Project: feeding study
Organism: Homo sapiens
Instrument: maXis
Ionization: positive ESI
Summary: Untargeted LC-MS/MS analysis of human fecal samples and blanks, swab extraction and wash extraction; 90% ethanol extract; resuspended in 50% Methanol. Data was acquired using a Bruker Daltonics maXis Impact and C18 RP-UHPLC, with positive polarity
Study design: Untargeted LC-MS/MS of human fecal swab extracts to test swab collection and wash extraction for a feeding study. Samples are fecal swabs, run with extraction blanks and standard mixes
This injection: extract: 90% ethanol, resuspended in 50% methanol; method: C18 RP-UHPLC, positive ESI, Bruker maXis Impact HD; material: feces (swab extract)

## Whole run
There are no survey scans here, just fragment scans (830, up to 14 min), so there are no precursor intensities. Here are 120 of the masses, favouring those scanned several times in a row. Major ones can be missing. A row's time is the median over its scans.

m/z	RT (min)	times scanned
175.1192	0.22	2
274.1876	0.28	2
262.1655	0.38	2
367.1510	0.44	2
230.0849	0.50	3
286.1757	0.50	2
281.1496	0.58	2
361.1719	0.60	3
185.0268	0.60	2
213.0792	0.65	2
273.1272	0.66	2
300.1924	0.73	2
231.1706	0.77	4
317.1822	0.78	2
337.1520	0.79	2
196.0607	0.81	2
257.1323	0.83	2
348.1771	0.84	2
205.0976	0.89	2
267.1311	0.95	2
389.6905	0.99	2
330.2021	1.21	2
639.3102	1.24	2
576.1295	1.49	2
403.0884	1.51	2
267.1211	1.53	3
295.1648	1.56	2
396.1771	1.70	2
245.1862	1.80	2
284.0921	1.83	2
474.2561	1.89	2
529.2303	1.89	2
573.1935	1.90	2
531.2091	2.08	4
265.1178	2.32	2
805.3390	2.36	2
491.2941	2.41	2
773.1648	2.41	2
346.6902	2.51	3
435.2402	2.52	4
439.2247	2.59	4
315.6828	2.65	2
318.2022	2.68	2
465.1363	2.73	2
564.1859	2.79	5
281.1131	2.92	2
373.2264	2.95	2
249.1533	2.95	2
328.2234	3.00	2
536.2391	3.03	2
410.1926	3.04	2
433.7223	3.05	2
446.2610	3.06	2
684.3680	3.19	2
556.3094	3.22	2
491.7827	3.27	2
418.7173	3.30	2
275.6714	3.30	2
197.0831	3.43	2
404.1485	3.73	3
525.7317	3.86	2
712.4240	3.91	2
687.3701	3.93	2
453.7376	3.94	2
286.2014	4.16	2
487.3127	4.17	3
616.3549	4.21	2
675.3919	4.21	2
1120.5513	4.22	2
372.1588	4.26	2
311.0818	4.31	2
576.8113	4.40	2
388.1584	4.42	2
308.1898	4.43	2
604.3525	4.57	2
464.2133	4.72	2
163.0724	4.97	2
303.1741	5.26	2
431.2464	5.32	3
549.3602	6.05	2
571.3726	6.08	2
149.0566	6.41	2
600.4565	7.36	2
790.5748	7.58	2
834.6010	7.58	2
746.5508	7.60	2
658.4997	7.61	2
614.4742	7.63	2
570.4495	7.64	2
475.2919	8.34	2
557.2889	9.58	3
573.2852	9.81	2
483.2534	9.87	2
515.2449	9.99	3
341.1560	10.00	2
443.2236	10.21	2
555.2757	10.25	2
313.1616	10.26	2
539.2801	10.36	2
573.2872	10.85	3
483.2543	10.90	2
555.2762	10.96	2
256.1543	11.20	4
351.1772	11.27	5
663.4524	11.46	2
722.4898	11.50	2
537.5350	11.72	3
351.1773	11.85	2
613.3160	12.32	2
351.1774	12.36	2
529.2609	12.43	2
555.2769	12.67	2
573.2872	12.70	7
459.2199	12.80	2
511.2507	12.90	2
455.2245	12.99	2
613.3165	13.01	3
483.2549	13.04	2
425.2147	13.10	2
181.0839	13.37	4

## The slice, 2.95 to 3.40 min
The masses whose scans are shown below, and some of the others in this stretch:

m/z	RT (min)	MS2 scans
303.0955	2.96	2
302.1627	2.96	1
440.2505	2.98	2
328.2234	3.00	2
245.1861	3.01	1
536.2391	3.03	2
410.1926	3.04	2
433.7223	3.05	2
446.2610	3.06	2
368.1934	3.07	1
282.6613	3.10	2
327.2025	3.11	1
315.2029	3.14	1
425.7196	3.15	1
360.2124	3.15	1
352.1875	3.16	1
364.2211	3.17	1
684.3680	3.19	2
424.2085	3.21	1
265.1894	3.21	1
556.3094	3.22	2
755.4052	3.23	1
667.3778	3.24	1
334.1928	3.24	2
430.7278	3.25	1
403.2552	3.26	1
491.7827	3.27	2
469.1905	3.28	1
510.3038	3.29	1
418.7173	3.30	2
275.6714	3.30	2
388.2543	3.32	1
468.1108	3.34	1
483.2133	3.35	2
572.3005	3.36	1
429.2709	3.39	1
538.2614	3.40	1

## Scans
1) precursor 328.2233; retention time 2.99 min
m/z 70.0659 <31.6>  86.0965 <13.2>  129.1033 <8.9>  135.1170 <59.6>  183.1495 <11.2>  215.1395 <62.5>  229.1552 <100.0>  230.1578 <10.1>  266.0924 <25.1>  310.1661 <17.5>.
Tentatively CCC(C)C(NC(=O)C1CCCN1C(=O)C(N)C(C)C)C(=O)O or a related isomer (C16H29N3O4, [M+H]+).
Possible structures for C16H29N3O4 [M+H]+ (probability):
CCC(C)C(NC(=O)C1CCCN1C(=O)C(N)C(C)C)C(=O)O, p=32%
Diprotin B, CC(C)CC(NC(=O)C1CCCN1C(=O)C(N)C(C)C)C(=O)O, p=21%
Ile-Pro-Val, CCC(C)C(N)C(=O)N1CCCC1C(=O)NC(C(=O)O)C(C)C, p=4%
not listed, p=43%
Fragment ions:
70.0659 C4H8N+
86.0965 C5H12N+
129.1033 C6H13N2O+
135.1170 C10H15+
183.1495 C10H19N2O+
215.1395 C10H19N2O3+
229.1552 C11H21N2O3+ (C5H9NO lost)

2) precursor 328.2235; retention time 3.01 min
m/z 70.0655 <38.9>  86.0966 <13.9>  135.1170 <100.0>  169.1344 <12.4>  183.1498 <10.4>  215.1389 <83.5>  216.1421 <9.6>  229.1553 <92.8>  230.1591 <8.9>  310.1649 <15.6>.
Tentatively CCC(C)C(NC(=O)C1CCCN1C(=O)C(N)C(C)C)C(=O)O or a related isomer (C16H29N3O4, [M+H]+).
Possible structures for C16H29N3O4 [M+H]+ (probability):
CCC(C)C(NC(=O)C1CCCN1C(=O)C(N)C(C)C)C(=O)O, p=32%
Diprotin B, CC(C)CC(NC(=O)C1CCCN1C(=O)C(N)C(C)C)C(=O)O, p=21%
Ile-Pro-Val, CCC(C)C(N)C(=O)N1CCCC1C(=O)NC(C(=O)O)C(C)C, p=4%
not listed, p=43%
Fragment ions:
70.0655 C4H8N+
86.0966 C5H12N+
135.1170 C10H15+
169.1344 C9H17N2O+
183.1498 C10H19N2O+
215.1389 C10H19N2O3+
229.1553 C11H21N2O3+ (C5H9NO lost)

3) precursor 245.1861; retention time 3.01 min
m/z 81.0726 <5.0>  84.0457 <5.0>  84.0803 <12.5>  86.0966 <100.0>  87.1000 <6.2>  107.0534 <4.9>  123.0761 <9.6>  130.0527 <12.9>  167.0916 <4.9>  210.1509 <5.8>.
[M+H]+ of C12H24N2O3; probably H-Ile-Leu-OH, CCC(C)C(N)C(=O)NC(CC(C)C)C(=O)O or a near isomer. Likely class: Carboxylic acids and derivatives.
Fragment ions:
84.0803 C5H10N+
86.0966 C5H12N+

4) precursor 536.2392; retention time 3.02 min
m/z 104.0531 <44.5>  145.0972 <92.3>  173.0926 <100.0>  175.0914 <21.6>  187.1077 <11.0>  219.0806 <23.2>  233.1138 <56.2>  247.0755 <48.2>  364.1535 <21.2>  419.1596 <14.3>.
Tentative composition C21H38N5O9S+.
Fragment ions:
104.0531 C4H10NS+
145.0972 C6H13N2O2+
173.0926 C7H13N2O3+
187.1077 C8H15N2O3+
233.1138 C9H17N2O5+
364.1535 C14H26N3O6S+
419.1596 C16H27N4O7S+

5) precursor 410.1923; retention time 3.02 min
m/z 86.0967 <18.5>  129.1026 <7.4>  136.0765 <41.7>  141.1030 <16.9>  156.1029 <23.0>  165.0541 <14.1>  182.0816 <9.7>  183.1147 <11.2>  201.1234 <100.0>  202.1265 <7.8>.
Likely formula C19H27N3O7 ([M+H]+, ion C19H28N3O7+).
Fragment ions:
86.0967 C5H12N+
129.1026 C6H13N2O+
136.0765 C8H10NO+
141.1030 C7H13N2O+
156.1029 C8H14NO2+
165.0541 C9H9O3+
182.0816 C9H12NO3+
201.1234 C9H17N2O3+

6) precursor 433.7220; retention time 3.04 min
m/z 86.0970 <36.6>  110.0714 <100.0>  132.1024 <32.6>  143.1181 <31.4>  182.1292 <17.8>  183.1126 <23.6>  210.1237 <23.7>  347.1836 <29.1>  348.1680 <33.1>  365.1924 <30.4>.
By mass alone: 132.1024 C6H14NO2+, 86.0970 C5H12N+.

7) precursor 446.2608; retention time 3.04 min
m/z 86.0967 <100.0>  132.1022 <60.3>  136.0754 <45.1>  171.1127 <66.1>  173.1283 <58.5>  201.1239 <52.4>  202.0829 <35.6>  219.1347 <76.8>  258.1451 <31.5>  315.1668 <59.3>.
Tentative composition C19H36N5O7+.
Fragment ions:
86.0967 C5H12N+
132.1022 C6H14NO2+
136.0754 C8H10NO+
171.1127 C8H15N2O2+
173.1283 C8H17N2O2+
201.1239 C9H17N2O3+
202.0829 C7H12N3O4+
219.1347 C9H19N2O4+
258.1451 C11H20N3O4+
315.1668 C13H23N4O5+

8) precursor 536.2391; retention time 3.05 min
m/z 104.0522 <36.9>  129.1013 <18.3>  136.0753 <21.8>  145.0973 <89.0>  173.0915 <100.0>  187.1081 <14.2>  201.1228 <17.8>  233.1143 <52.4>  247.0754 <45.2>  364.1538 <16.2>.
Tentative composition C21H38N5O9S+.
Fragment ions:
104.0522 C4H10NS+
129.1013 C6H13N2O+
136.0753 C8H10NO+
145.0973 C6H13N2O2+
173.0915 C7H13N2O3+
187.1081 C8H15N2O3+
201.1228 C9H17N2O3+
233.1143 C9H17N2O5+
364.1538 C14H26N3O6S+

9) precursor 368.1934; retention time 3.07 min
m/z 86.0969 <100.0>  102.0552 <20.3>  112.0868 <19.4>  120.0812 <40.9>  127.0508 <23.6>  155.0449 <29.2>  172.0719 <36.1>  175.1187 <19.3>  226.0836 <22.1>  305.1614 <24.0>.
Tentative composition C16H26N5O5+. The call may need more than this one scan.
Fragment ions:
86.0969 C5H12N+
102.0552 C4H8NO2+
112.0868 C5H10N3+
120.0812 C8H10N+
127.0508 C5H7N2O2+
155.0449 C6H7N2O3+
172.0719 C6H10N3O3+
175.1187 C6H15N4O2+
305.1614 C15H21N4O3+ (CH5NO2 lost)

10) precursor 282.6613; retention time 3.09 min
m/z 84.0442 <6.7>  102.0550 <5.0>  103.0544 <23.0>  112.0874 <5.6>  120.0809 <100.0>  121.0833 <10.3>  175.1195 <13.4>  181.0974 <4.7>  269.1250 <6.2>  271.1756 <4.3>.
Unassigned.

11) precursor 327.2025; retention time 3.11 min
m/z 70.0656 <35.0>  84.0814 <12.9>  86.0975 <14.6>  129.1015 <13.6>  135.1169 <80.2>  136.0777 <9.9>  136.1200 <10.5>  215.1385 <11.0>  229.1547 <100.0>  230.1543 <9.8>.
Formula candidates: C15H27N4O4+, score 0.18. By mass alone: 135.1169 C10H15+, 86.0975 C5H12N+, 84.0814 C5H10N+, 70.0656 C4H8N+.

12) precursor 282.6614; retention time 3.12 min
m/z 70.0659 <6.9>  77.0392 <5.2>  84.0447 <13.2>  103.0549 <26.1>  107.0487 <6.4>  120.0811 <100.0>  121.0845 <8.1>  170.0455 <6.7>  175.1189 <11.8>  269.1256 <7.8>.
By mass alone: 77.0392 C6H5+, 70.0659 C4H8N+.

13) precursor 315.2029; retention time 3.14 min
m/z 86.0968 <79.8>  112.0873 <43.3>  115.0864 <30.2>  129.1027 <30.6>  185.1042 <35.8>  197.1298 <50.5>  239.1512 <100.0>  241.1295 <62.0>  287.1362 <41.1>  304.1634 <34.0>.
Tentative composition C14H27N4O4+.
Possible structures for C14H26N4O4 [M+H]+ (probability):
prolylalanyllysine, CC(NC(=O)C1CCCN1)C(=O)NC(CCCCN)C(=O)O, p=22%
Pro-Lys-Ala, CC(NC(=O)C(CCCCN)NC(=O)C1CCCN1)C(=O)O, p=5%
not listed, p=73%
Fragment ions:
86.0968 C5H12N+
112.0873 C5H10N3+
115.0864 C5H11N2O+
129.1027 C6H13N2O+
185.1042 C7H13N4O2+
197.1298 C10H17N2O2+
239.1512 C11H19N4O2+ (C3H8O2 lost)
241.1295 C10H17N4O3+ (C4H10O lost)

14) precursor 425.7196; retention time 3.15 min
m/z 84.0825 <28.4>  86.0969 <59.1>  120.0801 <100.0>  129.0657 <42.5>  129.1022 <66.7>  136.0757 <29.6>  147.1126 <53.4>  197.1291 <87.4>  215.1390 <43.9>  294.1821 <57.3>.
By mass alone: 147.1126 C6H15N2O2+, 129.0657 C5H9N2O2+, 86.0969 C5H12N+.

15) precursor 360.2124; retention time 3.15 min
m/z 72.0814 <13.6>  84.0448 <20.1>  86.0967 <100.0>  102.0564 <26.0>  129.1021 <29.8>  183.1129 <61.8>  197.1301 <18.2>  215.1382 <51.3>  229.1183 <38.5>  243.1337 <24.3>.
Likely formula C16H29N3O6 ([M+H]+, ion C16H30N3O6+).
Fragment ions:
72.0814 C4H10N+
84.0448 C4H6NO+
86.0967 C5H12N+
129.1021 C6H13N2O+
183.1129 C9H15N2O2+
215.1382 C10H19N2O3+
229.1183 C10H17N2O4+
243.1337 C11H19N2O4+

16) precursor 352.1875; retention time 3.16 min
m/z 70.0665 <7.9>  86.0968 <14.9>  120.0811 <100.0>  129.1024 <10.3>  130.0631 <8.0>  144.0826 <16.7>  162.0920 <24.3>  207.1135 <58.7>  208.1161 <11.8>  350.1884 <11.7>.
Likely formula C17H25N3O5 ([M+H]+, ion C17H26N3O5+).
Fragment ions:
86.0968 C5H12N+
120.0811 C8H10N+
129.1024 C6H13N2O+
162.0920 C10H12NO+
207.1135 C11H15N2O2+

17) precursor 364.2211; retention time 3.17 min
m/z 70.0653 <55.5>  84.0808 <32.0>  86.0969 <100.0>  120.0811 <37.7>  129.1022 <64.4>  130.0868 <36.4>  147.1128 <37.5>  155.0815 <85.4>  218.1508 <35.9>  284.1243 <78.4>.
Tentative composition C19H30N3O4+.
Fragment ions:
70.0653 C4H8N+
84.0808 C5H10N+
86.0969 C5H12N+
120.0811 C8H10N+
129.1022 C6H13N2O+
130.0868 C6H12NO2+
147.1128 C6H15N2O2+
155.0815 C7H11N2O2+
218.1508 C9H20N3O3+

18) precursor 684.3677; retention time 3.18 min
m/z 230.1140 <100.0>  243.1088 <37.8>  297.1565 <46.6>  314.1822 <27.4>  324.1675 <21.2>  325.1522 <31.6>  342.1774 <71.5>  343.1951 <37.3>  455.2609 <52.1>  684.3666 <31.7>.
Likely formula C29H49N9O10 ([M+H]+, ion C29H50N9O10+). Likely class: Polypeptides.

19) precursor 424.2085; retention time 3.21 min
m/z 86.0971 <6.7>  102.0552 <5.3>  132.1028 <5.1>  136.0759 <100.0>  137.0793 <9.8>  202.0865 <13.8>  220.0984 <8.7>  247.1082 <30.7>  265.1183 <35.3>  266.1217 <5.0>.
Likely formula C20H29N3O7 ([M+H]+, ion C20H30N3O7+).
Possible structures for C20H29N3O7 [M+H]+ (probability):
Glu-Tyr-Ile, CCC(C)C(NC(=O)C(Cc1ccc(O)cc1)NC(=O)C(N)CCC(=O)O)C(=O)O, p=6%
Glu-Tyr-Leu, CC(C)CC(NC(=O)C(Cc1ccc(O)cc1)NC(=O)C(N)CCC(=O)O)C(=O)O, p=5%
not listed, p=89%
Fragment ions:
86.0971 C5H12N+
102.0552 C4H8NO2+
132.1028 C6H14NO2+
136.0759 C8H10NO+
202.0865 C12H12NO2+
220.0984 C12H14NO3+
247.1082 C13H15N2O3+
265.1183 C13H17N2O4+

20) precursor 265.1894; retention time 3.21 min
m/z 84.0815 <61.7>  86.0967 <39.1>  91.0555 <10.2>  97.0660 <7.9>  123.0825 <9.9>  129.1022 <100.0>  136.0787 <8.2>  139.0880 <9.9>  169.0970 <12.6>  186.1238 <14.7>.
Formula candidates: C15H25N2O2+, score 0.08. By mass alone: 86.0967 C5H12N+, 84.0815 C5H10N+.

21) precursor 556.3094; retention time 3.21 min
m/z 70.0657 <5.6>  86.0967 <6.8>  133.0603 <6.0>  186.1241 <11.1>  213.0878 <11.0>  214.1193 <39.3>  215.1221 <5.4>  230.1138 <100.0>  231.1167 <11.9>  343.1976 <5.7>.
Likely formula C24H41N7O8 ([M+H]+, ion C24H42N7O8+). A better scan would help confirm this.
Fragment ions:
70.0657 C4H8N+
86.0967 C5H12N+
133.0603 C4H9N2O3+
186.1241 C8H16N3O2+
214.1193 C9H16N3O3+
343.1976 C15H27N4O5+

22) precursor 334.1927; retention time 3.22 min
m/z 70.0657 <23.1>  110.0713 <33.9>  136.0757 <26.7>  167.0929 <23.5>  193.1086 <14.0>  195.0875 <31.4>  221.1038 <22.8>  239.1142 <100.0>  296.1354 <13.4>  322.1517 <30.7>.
By mass alone: 70.0657 C4H8N+.

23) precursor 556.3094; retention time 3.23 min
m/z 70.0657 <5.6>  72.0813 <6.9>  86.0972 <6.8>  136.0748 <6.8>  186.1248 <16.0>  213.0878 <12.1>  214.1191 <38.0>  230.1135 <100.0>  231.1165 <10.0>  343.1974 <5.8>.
Likely formula C24H41N7O8 ([M+H]+, ion C24H42N7O8+).
Fragment ions:
70.0657 C4H8N+
72.0813 C4H10N+
86.0972 C5H12N+
136.0748 C8H10NO+
186.1248 C8H16N3O2+
214.1191 C9H16N3O3+
343.1974 C15H27N4O5+

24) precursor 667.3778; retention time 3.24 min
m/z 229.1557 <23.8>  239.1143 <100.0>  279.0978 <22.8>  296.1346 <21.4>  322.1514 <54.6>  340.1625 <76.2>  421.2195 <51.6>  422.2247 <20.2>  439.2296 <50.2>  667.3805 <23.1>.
Unknown.

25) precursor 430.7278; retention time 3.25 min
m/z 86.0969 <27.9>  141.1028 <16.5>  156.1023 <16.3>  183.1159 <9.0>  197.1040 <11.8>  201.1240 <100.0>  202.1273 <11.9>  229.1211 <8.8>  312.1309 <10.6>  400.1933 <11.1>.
By mass alone: 141.1028 C7H13N2O+, 86.0969 C5H12N+.

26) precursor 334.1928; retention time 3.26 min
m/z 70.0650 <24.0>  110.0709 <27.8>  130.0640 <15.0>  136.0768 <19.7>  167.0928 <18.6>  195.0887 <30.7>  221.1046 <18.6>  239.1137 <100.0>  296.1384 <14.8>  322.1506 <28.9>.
By mass alone: 136.0768 C8H10NO+, 110.0709 C5H8N3+, 70.0650 C4H8N+.

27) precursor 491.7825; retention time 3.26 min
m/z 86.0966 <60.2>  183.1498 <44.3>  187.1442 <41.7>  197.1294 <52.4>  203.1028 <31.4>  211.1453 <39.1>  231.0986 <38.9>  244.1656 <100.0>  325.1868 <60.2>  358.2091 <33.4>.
By mass alone: 86.0966 C5H12N+.

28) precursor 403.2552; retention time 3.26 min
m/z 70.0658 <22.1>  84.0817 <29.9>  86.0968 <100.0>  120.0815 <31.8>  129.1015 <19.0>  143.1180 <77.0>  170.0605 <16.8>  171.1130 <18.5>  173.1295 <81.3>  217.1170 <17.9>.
Likely formula C18H34N4O6 ([M+H]+, ion C18H35N4O6+).
Fragment ions:
70.0658 C4H8N+
84.0817 C5H10N+
86.0968 C5H12N+
120.0815 C8H10N+
129.1015 C6H13N2O+
143.1180 C7H15N2O+
170.0605 C11H8NO+
171.1130 C8H15N2O2+
173.1295 C8H17N2O2+
217.1170 C9H17N2O4+

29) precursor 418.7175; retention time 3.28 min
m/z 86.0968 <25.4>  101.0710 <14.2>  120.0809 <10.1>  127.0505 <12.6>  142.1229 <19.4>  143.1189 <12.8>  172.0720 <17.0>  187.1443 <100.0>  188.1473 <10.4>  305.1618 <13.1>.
By mass alone: 143.1189 C7H15N2O+, 120.0809 C8H10N+, 101.0710 C4H9N2O+, 86.0968 C5H12N+.

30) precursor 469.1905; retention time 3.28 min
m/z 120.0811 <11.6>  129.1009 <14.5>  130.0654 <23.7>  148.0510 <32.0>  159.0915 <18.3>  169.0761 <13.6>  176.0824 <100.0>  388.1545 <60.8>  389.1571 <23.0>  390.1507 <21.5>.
Formula candidates: C24H29N4O4S+, score 0.09. By mass alone: 159.0915 C10H11N2+, 130.0654 C9H8N+, 120.0811 C8H10N+.

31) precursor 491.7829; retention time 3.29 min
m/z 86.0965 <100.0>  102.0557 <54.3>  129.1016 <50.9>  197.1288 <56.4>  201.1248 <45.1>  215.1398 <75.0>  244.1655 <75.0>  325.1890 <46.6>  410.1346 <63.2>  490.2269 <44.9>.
By mass alone: 102.0557 C4H8NO2+, 86.0965 C5H12N+.

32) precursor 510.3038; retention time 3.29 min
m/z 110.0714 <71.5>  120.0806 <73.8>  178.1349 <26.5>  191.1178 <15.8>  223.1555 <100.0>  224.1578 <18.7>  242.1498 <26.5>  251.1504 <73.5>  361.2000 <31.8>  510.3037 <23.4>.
Likely formula C23H39N7O6 ([M+H]+, ion C23H40N7O6+).
Fragment ions:
110.0714 C5H8N3+
120.0806 C8H10N+
191.1178 C11H15N2O+
242.1498 C11H20N3O3+
510.3037 precursor

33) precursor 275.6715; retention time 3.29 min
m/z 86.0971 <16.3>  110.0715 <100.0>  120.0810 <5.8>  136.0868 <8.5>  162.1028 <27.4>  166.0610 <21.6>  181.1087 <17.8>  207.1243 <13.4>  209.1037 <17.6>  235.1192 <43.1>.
No confident match or formula.

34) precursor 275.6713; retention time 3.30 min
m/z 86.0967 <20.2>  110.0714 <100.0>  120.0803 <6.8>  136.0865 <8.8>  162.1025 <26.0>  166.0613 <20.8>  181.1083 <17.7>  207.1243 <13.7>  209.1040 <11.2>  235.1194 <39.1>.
Not annotated.

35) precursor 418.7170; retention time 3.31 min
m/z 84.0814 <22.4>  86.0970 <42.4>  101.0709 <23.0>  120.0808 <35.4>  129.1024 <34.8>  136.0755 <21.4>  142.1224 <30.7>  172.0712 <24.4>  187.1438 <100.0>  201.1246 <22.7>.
By mass alone: 172.0712 C6H10N3O3+, 120.0808 C8H10N+, 101.0709 C4H9N2O+, 86.0970 C5H12N+, 84.0814 C5H10N+.

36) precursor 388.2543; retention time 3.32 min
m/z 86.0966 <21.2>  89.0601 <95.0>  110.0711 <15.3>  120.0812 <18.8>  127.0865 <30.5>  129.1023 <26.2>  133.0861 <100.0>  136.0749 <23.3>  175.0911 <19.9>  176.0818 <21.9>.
Tentative composition C16H38NO9+.
Fragment ions:
89.0601 C4H9O2+
133.0861 C6H13O3+

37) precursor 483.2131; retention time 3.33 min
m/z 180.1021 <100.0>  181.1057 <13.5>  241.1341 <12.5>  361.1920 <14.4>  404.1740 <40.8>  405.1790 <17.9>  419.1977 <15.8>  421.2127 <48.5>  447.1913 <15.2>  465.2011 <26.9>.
Likely formula C26H30N2O7 ([M+H]+, ion C26H31N2O7+).
Fragment ions:
180.1021 C10H14NO2+
241.1341 C15H17N2O+
361.1920 C23H25N2O2+
404.1740 C24H24N2O4+•
419.1977 C25H27N2O4+ (CH2O2 + H2O lost)
421.2127 C25H29N2O4+ (CH2O3 lost)
447.1913 C26H27N2O5+ (2 H2O lost)
465.2011 C26H29N2O6+ (H2O lost)

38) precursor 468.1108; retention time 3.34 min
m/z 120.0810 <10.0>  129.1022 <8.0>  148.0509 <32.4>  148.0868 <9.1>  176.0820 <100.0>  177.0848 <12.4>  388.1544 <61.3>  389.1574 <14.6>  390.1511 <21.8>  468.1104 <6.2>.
Likely formula C19H22ClN5O5S ([M+H]+, ion C19H23ClN5O5S+).
Possible structures for C19H22ClN5O5S [M+H]+ (probability):
O=c1n(CCCN2CCN(c3ccc(OS(=O)(=O)O)c(Cl)c3)CC2)nc2ccccn12 (in silico), p=14%
O=c1n(CCCN2CCN(c3ccc(Cl)c(OS(=O)(=O)O)c3)CC2)nc2ccccn12 (in silico), p=8%
not listed, p=78%
Fragment ions:
120.0810 C8H10N+
129.1022 C6H13N2O+
148.0509 C7H6N3O+
148.0868 C8H10N3+
176.0820 C9H10N3O+
388.1544 C19H23ClN5O2+ (SO3 lost)
468.1104 precursor

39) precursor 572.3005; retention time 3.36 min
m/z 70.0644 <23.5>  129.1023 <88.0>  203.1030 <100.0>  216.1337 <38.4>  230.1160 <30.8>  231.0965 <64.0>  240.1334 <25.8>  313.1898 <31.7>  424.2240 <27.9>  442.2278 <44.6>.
By mass alone: 70.0644 C4H8N+.

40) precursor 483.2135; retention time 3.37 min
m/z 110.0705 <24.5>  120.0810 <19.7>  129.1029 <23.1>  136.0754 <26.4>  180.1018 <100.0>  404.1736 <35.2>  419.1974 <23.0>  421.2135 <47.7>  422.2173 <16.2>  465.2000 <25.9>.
Likely formula C26H30N2O7 ([M+H]+, ion C26H31N2O7+).
Fragment ions:
120.0810 C8H10N+
129.1029 C6H13N2O+
136.0754 C8H10NO+
180.1018 C10H14NO2+
404.1736 C24H24N2O4+•
419.1974 C25H27N2O4+ (CH2O2 + H2O lost)
421.2135 C25H29N2O4+ (CH2O3 lost)
465.2000 C26H29N2O6+ (H2O lost)

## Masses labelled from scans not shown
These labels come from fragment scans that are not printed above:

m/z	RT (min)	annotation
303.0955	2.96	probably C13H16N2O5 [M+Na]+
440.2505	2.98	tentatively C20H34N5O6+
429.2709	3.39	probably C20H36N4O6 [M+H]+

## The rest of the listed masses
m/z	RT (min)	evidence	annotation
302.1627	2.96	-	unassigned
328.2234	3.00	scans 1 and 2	tentatively CCC(C)C(NC(=O)C1CCCN1C(=O)C(N)C(C)C)C(=O)O or an isomer, C16H29N3O4 [M+H]+
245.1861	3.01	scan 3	likely H-Ile-Leu-OH or an isomer, C12H24N2O3 [M+H]+
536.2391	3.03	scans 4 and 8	tentatively C21H38N5O9S+
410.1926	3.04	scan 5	probably C19H27N3O7 [M+H]+
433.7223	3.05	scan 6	unassigned
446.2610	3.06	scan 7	tentatively C19H36N5O7+
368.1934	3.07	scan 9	tentatively C16H26N5O5+
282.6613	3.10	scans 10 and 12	unassigned
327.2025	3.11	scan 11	unassigned
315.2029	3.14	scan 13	tentatively C14H27N4O4+
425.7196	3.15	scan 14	unassigned
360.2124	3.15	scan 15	probably C16H29N3O6 [M+H]+
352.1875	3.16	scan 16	probably C17H25N3O5 [M+H]+
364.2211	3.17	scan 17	tentatively C19H30N3O4+
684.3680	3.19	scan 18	probably C29H49N9O10 [M+H]+
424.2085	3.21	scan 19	probably C20H29N3O7 [M+H]+
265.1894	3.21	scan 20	unassigned
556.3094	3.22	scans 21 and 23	probably C24H41N7O8 [M+H]+
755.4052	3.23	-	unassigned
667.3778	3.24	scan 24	unassigned
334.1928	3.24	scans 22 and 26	unassigned
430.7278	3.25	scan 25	unassigned
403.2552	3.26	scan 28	probably C18H34N4O6 [M+H]+
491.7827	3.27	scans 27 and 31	unassigned
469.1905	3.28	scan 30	unassigned
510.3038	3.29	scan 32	probably C23H39N7O6 [M+H]+
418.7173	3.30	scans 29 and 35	unassigned
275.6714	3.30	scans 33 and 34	unassigned
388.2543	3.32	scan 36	tentatively C16H38NO9+, in a PEG-type series, so probably a contaminant
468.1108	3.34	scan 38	probably C19H22ClN5O5S [M+H]+
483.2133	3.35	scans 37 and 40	probably C26H30N2O7 [M+H]+
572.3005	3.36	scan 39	unassigned
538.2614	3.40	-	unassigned